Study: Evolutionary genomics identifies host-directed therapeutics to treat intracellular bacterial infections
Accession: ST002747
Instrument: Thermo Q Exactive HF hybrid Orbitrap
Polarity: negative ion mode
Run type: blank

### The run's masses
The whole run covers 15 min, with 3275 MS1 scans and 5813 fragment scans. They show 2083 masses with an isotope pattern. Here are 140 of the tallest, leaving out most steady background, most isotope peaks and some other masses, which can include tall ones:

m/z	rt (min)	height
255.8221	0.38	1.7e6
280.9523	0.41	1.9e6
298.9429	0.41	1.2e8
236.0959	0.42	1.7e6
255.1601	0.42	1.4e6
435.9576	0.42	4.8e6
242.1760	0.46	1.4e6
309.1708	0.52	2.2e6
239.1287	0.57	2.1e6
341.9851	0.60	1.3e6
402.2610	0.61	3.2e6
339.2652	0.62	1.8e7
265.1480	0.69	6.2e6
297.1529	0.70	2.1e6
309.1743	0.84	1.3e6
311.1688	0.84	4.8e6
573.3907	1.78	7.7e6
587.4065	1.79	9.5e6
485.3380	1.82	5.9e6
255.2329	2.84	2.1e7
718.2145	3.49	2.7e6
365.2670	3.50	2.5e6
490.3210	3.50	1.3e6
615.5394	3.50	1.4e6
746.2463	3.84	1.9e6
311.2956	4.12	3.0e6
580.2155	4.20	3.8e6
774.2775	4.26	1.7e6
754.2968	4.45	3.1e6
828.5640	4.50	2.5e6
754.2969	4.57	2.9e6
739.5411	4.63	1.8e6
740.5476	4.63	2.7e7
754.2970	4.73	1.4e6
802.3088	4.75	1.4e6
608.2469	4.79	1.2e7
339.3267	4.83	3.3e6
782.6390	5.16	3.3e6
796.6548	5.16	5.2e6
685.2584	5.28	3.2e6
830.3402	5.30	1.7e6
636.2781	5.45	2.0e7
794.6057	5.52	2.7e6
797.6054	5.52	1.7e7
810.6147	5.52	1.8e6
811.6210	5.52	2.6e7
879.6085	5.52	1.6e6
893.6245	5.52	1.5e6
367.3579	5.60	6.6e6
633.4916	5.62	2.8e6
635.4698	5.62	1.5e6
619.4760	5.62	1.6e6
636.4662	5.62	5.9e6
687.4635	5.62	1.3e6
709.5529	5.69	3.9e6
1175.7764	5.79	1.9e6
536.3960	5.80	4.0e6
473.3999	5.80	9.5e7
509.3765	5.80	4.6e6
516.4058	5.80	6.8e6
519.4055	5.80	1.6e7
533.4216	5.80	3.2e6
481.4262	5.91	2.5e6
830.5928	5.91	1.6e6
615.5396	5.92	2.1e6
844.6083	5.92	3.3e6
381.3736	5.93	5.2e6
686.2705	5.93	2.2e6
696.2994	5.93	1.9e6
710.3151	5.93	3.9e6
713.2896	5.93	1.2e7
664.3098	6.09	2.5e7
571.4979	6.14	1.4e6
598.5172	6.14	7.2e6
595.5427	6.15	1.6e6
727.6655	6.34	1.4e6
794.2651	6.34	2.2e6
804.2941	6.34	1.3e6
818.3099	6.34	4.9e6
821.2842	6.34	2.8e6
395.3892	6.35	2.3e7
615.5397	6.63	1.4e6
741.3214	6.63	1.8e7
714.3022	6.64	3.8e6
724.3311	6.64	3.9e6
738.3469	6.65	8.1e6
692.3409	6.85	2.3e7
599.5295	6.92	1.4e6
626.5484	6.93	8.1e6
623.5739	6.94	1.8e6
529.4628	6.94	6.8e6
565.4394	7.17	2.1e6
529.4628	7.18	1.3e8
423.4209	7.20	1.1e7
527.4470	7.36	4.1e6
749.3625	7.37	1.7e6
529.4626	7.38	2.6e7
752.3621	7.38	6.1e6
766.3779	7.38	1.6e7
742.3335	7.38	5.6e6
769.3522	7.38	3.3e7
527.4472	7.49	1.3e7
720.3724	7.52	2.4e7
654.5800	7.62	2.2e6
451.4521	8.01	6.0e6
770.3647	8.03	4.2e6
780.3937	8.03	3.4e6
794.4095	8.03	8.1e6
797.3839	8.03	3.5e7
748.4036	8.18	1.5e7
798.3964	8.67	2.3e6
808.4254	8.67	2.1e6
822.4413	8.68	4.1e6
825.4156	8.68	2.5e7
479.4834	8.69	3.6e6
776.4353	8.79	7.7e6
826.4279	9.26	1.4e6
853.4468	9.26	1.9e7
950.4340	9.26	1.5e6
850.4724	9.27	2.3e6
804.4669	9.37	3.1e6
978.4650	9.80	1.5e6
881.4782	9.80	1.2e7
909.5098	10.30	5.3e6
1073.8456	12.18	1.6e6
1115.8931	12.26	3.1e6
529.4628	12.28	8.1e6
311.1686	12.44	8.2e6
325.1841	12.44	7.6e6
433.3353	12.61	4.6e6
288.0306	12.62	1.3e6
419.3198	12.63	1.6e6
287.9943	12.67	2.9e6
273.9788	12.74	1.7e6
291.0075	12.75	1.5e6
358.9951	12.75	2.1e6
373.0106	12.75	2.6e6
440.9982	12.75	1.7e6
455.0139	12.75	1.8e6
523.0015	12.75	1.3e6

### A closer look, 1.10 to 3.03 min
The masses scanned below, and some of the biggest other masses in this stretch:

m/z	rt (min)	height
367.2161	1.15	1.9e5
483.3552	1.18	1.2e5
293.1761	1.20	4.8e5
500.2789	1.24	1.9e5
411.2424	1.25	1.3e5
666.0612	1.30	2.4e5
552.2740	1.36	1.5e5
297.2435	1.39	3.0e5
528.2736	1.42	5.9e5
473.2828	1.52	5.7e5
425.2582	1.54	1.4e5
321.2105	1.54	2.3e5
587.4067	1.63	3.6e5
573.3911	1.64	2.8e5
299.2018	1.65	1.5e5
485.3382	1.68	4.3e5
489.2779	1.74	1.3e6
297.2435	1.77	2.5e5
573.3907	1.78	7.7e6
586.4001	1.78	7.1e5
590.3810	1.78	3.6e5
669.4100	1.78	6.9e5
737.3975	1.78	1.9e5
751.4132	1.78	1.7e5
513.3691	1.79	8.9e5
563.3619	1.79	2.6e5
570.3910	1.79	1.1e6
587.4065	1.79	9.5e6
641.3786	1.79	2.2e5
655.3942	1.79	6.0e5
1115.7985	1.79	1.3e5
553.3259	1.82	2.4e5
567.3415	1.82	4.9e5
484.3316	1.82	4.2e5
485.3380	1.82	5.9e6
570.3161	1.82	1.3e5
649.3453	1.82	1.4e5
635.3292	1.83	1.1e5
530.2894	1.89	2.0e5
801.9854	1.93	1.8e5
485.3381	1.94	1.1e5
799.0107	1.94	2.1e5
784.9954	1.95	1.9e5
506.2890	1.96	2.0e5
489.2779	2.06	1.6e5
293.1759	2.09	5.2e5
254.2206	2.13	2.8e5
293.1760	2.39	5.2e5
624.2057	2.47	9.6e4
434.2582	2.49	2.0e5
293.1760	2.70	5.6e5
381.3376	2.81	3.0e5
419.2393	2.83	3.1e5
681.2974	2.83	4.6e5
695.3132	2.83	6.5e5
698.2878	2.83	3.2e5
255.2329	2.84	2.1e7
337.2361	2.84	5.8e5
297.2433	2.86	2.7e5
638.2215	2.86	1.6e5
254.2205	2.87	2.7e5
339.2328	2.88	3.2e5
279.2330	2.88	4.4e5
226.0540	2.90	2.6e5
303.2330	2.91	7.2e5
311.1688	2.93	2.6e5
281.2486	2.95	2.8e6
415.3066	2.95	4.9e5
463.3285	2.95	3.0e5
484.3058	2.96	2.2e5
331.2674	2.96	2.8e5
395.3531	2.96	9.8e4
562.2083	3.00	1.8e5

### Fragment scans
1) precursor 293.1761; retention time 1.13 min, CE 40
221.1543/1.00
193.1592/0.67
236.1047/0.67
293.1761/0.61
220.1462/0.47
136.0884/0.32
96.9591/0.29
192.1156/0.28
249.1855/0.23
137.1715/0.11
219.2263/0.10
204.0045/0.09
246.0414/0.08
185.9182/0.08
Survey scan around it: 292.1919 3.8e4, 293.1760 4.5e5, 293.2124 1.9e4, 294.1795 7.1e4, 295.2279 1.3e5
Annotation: Fragments: 249.1855 C16H25O2-, 221.1543 C14H21O2-, 193.1592 C13H21O-. Level 4: C17H25O4-.

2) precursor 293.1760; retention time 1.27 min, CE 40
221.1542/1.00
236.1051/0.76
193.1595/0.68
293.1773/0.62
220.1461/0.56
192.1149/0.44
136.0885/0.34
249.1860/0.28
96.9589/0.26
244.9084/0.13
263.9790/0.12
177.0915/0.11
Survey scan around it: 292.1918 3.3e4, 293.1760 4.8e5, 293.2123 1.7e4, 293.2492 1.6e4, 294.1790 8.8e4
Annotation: Fragments: 249.1860 C16H25O2-, 221.1542 C14H21O2-, 193.1595 C13H21O-, 177.0915 C11H13O2-. The ion is best explained as C17H25O4-.

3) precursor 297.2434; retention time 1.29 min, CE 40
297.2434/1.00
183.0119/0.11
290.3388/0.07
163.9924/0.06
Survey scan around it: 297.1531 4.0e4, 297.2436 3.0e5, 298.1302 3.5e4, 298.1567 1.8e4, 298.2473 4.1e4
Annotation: Ion formula probably C18H33O3-.

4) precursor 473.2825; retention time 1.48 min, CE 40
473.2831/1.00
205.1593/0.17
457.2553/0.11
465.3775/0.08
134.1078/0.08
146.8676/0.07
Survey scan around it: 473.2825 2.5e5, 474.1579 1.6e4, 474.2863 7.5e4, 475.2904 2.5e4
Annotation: Ion formula probably C28H42O4P-. This scan alone may not settle the call.

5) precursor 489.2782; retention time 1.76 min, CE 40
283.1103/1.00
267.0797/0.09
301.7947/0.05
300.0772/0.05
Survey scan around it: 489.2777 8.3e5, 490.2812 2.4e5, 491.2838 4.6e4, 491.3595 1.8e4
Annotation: C28H42O5P-; most likely C28H43O5P as [M-H]-. No structure assigned. This scan alone may not settle the call.

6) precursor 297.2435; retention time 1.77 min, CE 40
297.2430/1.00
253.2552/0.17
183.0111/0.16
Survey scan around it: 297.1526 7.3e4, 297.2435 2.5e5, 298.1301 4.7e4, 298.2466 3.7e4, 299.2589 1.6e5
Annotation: Ion formula probably C18H33O3-. This scan alone may not settle the call.

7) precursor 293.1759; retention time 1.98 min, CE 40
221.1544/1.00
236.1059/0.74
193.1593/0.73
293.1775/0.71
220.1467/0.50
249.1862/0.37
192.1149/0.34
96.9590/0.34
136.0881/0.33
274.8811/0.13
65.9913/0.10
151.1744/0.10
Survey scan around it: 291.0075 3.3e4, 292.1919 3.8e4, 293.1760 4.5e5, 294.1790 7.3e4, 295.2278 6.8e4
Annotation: Peaks explained: 249.1862 C16H25O2-, 221.1544 C14H21O2-, 193.1593 C13H21O-. Level 4: C17H25O4-.

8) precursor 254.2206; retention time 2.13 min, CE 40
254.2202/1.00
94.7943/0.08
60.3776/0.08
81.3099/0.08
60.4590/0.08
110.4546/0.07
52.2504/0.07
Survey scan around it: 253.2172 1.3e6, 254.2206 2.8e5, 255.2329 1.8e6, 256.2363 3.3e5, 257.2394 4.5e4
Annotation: Ion formula probably C16H29O2-. The selected precursor is its M+1 isotope peak.

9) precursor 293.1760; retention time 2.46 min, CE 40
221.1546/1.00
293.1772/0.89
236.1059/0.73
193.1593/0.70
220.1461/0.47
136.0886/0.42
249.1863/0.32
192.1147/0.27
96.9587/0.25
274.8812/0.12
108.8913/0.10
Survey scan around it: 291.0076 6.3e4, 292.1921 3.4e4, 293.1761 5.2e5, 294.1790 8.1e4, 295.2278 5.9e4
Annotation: Fragments: 249.1863 C16H25O2-, 221.1546 C14H21O2-, 193.1593 C13H21O-. The ion is best explained as C17H25O4-.

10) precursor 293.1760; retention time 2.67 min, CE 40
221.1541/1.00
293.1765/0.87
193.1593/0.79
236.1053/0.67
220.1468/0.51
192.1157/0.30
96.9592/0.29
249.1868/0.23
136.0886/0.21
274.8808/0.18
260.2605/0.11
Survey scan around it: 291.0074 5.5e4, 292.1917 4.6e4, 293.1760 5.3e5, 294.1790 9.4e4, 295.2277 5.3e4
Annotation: Assigned product ions: 249.1868 C16H25O2-, 221.1541 C14H21O2-, 193.1593 C13H21O-. Level 4: C17H25O4-.

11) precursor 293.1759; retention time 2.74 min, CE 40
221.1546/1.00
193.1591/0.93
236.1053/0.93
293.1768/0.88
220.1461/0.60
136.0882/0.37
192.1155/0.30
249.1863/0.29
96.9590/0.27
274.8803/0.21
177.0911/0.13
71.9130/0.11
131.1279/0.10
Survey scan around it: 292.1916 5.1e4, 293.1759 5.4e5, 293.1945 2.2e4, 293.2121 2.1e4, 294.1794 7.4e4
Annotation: Fragments: 249.1863 C16H25O2-, 221.1546 C14H21O2-, 193.1591 C13H21O-. Level 4: C17H25O4-.

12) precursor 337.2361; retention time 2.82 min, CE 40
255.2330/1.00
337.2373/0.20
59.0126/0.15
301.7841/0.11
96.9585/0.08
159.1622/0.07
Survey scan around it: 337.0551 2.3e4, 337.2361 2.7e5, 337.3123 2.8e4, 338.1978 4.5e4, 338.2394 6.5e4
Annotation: Ion formula probably C18H34NaO4-. This ion alone may not settle the call.

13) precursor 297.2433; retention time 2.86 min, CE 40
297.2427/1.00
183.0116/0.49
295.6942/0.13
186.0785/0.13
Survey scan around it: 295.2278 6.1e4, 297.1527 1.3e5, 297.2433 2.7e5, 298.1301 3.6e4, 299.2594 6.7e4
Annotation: C18H33O3-; most likely C18H34O3 as [M-H]-. No structure assigned.

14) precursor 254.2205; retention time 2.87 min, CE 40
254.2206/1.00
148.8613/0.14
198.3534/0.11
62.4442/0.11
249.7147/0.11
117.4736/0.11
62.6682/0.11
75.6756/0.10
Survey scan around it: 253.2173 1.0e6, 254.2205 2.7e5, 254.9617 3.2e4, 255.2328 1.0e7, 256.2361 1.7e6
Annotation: Ion formula probably C16H29O2-. The selected precursor is its M+1 isotope peak.

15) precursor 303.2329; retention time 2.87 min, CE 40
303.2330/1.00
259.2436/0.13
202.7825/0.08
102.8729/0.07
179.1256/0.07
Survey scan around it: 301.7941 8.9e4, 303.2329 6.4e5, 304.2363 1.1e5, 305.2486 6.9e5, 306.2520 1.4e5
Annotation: Precursor loses CO2 to 259.2436. C20H31O2-; most likely C20H32O2 as [M-H]-. No structure assigned.

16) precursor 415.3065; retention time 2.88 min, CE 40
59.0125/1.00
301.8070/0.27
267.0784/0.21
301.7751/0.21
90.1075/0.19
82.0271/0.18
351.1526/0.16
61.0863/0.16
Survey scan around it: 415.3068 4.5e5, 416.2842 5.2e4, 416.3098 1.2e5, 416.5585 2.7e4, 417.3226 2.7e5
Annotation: Ion formula probably C23H43O6-. This scan alone may not settle the call. Much of the strong signal is not assigned to this ion.

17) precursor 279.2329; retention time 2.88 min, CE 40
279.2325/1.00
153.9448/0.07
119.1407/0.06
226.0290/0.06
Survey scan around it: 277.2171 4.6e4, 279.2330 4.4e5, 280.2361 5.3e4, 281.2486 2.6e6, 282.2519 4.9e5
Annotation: Ion formula probably C18H31O2-.

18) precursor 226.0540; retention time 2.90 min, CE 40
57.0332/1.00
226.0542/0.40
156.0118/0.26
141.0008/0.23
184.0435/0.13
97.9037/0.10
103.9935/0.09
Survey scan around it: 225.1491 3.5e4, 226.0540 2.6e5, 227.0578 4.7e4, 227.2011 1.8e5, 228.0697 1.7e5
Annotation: Precursor loses C2H2O to 184.0435. The ion is C10H12NO3S-. This scan alone may not settle the call.

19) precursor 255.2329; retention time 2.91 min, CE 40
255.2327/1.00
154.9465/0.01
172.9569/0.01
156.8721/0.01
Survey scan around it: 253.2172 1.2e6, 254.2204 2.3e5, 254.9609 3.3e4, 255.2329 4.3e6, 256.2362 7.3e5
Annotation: Ion formula probably C16H31O2-.

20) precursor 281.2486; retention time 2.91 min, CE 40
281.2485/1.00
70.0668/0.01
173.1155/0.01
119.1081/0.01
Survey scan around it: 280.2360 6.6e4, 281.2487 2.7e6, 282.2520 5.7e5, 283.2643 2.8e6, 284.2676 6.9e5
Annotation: Ion formula probably C18H33O2-.

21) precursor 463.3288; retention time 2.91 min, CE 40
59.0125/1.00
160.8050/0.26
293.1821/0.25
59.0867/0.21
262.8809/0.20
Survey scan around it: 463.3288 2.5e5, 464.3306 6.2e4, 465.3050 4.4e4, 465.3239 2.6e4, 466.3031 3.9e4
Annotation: Ion formula probably C24H47O8-. This scan alone may not settle the call.

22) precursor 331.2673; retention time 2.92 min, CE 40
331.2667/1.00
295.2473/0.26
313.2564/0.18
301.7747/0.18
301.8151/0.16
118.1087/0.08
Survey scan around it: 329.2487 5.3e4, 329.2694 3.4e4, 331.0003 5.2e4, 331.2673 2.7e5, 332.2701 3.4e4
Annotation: Precursor loses H2O to 313.2564, 2 H2O to 295.2473. Ion formula probably C19H39O2S-. This scan alone may not settle the call.

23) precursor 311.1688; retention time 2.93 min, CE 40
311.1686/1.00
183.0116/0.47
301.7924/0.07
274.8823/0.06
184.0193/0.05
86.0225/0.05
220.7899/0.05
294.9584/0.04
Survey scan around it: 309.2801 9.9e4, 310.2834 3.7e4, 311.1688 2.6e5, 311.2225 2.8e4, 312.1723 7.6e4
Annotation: C17H27O3S-; most likely C17H28O3S as [M-H]-. No structure assigned. Class: Benzene and substituted derivatives. This scan alone may not settle the call.
Possible structures for C17H28O3S [M-H]- (probability): 4-undecan-6-ylbenzenesulfonic acid, CCCCCC(CCCCC)c1ccc(S(=O)(=O)O)cc1, p=0.06; 4-undecan-3-ylbenzenesulfonic acid, CCCCCCCCC(CC)c1ccc(S(=O)(=O)O)cc1, p=0.03; C11-LAS, CCCCCCC(CCCC)c1ccc(S(=O)(=O)O)cc1, p=0.03; none of these, p=0.88

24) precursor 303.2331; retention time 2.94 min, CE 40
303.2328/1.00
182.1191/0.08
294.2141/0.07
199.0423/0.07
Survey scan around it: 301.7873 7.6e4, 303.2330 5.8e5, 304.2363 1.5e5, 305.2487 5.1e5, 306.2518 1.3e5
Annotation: Ion formula probably C20H31O2-.

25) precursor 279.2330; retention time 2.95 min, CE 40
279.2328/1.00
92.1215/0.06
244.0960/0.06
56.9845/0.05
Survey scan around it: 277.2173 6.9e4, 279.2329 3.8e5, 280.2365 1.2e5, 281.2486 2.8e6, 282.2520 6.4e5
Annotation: Ion formula probably C18H31O2-.

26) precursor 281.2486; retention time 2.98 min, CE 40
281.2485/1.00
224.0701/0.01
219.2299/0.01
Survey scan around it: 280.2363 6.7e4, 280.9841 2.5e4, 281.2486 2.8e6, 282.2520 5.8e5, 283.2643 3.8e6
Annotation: Ion formula probably C18H33O2-. This scan alone may not settle the call.

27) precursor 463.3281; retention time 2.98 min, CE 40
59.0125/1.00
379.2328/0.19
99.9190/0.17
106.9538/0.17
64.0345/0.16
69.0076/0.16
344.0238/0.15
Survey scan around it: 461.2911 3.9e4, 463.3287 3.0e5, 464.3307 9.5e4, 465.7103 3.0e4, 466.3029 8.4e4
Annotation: Ion formula probably C24H47O8-. This scan alone may not settle the call.

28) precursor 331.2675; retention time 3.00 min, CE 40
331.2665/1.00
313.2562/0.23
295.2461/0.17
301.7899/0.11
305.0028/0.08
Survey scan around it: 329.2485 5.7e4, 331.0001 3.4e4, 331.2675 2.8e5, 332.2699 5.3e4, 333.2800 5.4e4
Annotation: Precursor loses H2O to 313.2562, 2 H2O to 295.2461. Ion formula probably C19H39O2S-. This scan alone may not settle the call.

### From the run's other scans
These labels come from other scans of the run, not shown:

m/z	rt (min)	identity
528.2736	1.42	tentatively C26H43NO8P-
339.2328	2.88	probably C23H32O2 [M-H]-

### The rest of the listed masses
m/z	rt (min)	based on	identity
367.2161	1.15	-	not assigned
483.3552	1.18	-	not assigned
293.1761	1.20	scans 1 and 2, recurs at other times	C17H25O4- (perhaps background, or a peak's tail)
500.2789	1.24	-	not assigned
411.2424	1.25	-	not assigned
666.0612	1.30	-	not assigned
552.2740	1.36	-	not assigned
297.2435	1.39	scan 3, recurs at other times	tentatively C18H33O3- (perhaps background, or a peak's tail)
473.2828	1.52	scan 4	tentatively C28H42O4P-
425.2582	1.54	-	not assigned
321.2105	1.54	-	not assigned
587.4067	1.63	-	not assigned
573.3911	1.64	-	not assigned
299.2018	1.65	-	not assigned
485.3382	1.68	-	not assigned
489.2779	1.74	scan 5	probably C28H43O5P [M-H]-
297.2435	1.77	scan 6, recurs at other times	tentatively C18H33O3- (perhaps background, or a peak's tail)
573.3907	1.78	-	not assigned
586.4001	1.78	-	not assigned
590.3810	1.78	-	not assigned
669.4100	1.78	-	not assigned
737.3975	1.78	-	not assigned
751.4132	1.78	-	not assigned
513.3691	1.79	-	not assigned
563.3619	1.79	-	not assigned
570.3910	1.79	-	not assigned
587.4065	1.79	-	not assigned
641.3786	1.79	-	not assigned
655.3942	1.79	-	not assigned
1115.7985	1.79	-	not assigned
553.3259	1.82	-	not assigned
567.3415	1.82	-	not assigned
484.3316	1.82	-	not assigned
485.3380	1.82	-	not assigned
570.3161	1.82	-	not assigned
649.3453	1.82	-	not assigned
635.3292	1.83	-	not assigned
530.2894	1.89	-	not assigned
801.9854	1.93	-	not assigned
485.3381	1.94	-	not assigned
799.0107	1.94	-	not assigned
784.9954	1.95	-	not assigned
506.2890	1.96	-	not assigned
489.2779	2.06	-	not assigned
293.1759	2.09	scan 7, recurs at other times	C17H25O4- (perhaps background, or a peak's tail)
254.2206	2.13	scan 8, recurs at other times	perhaps an isotope peak of C16H29O2- (perhaps background, or a peak's tail)
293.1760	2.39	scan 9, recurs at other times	C17H25O4- (perhaps background, or a peak's tail)
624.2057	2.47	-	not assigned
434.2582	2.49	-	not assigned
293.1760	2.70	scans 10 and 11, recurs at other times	C17H25O4- (perhaps background, or a peak's tail)
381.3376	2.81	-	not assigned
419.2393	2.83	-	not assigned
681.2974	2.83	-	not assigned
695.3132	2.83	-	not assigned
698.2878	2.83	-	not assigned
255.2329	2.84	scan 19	tentatively C16H31O2-
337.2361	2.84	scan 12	tentatively C18H34NaO4-
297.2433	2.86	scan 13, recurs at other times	probably C18H34O3 [M-H]- (perhaps background, or a peak's tail)
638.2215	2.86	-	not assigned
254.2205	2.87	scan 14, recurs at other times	perhaps an isotope peak of C16H29O2- (perhaps background, or a peak's tail)
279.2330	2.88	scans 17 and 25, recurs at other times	tentatively C18H31O2- (perhaps background, or a peak's tail)
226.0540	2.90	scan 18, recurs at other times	probably C10H12NO3S- (perhaps background, or a peak's tail)
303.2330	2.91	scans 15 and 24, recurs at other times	probably C20H32O2 [M-H]- (perhaps background, or a peak's tail)
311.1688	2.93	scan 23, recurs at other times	probably C17H28O3S [M-H]- (perhaps background, or a peak's tail)
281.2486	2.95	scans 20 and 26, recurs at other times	tentatively C18H33O2- (perhaps background, or a peak's tail)
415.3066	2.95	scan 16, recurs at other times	tentatively C23H43O6- (the spectrum may be mixed) (perhaps background, or a peak's tail)
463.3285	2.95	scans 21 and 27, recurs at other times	tentatively C24H47O8- (perhaps background, or a peak's tail)
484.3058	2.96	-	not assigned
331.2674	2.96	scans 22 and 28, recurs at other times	tentatively C19H39O2S- (perhaps background, or a peak's tail)
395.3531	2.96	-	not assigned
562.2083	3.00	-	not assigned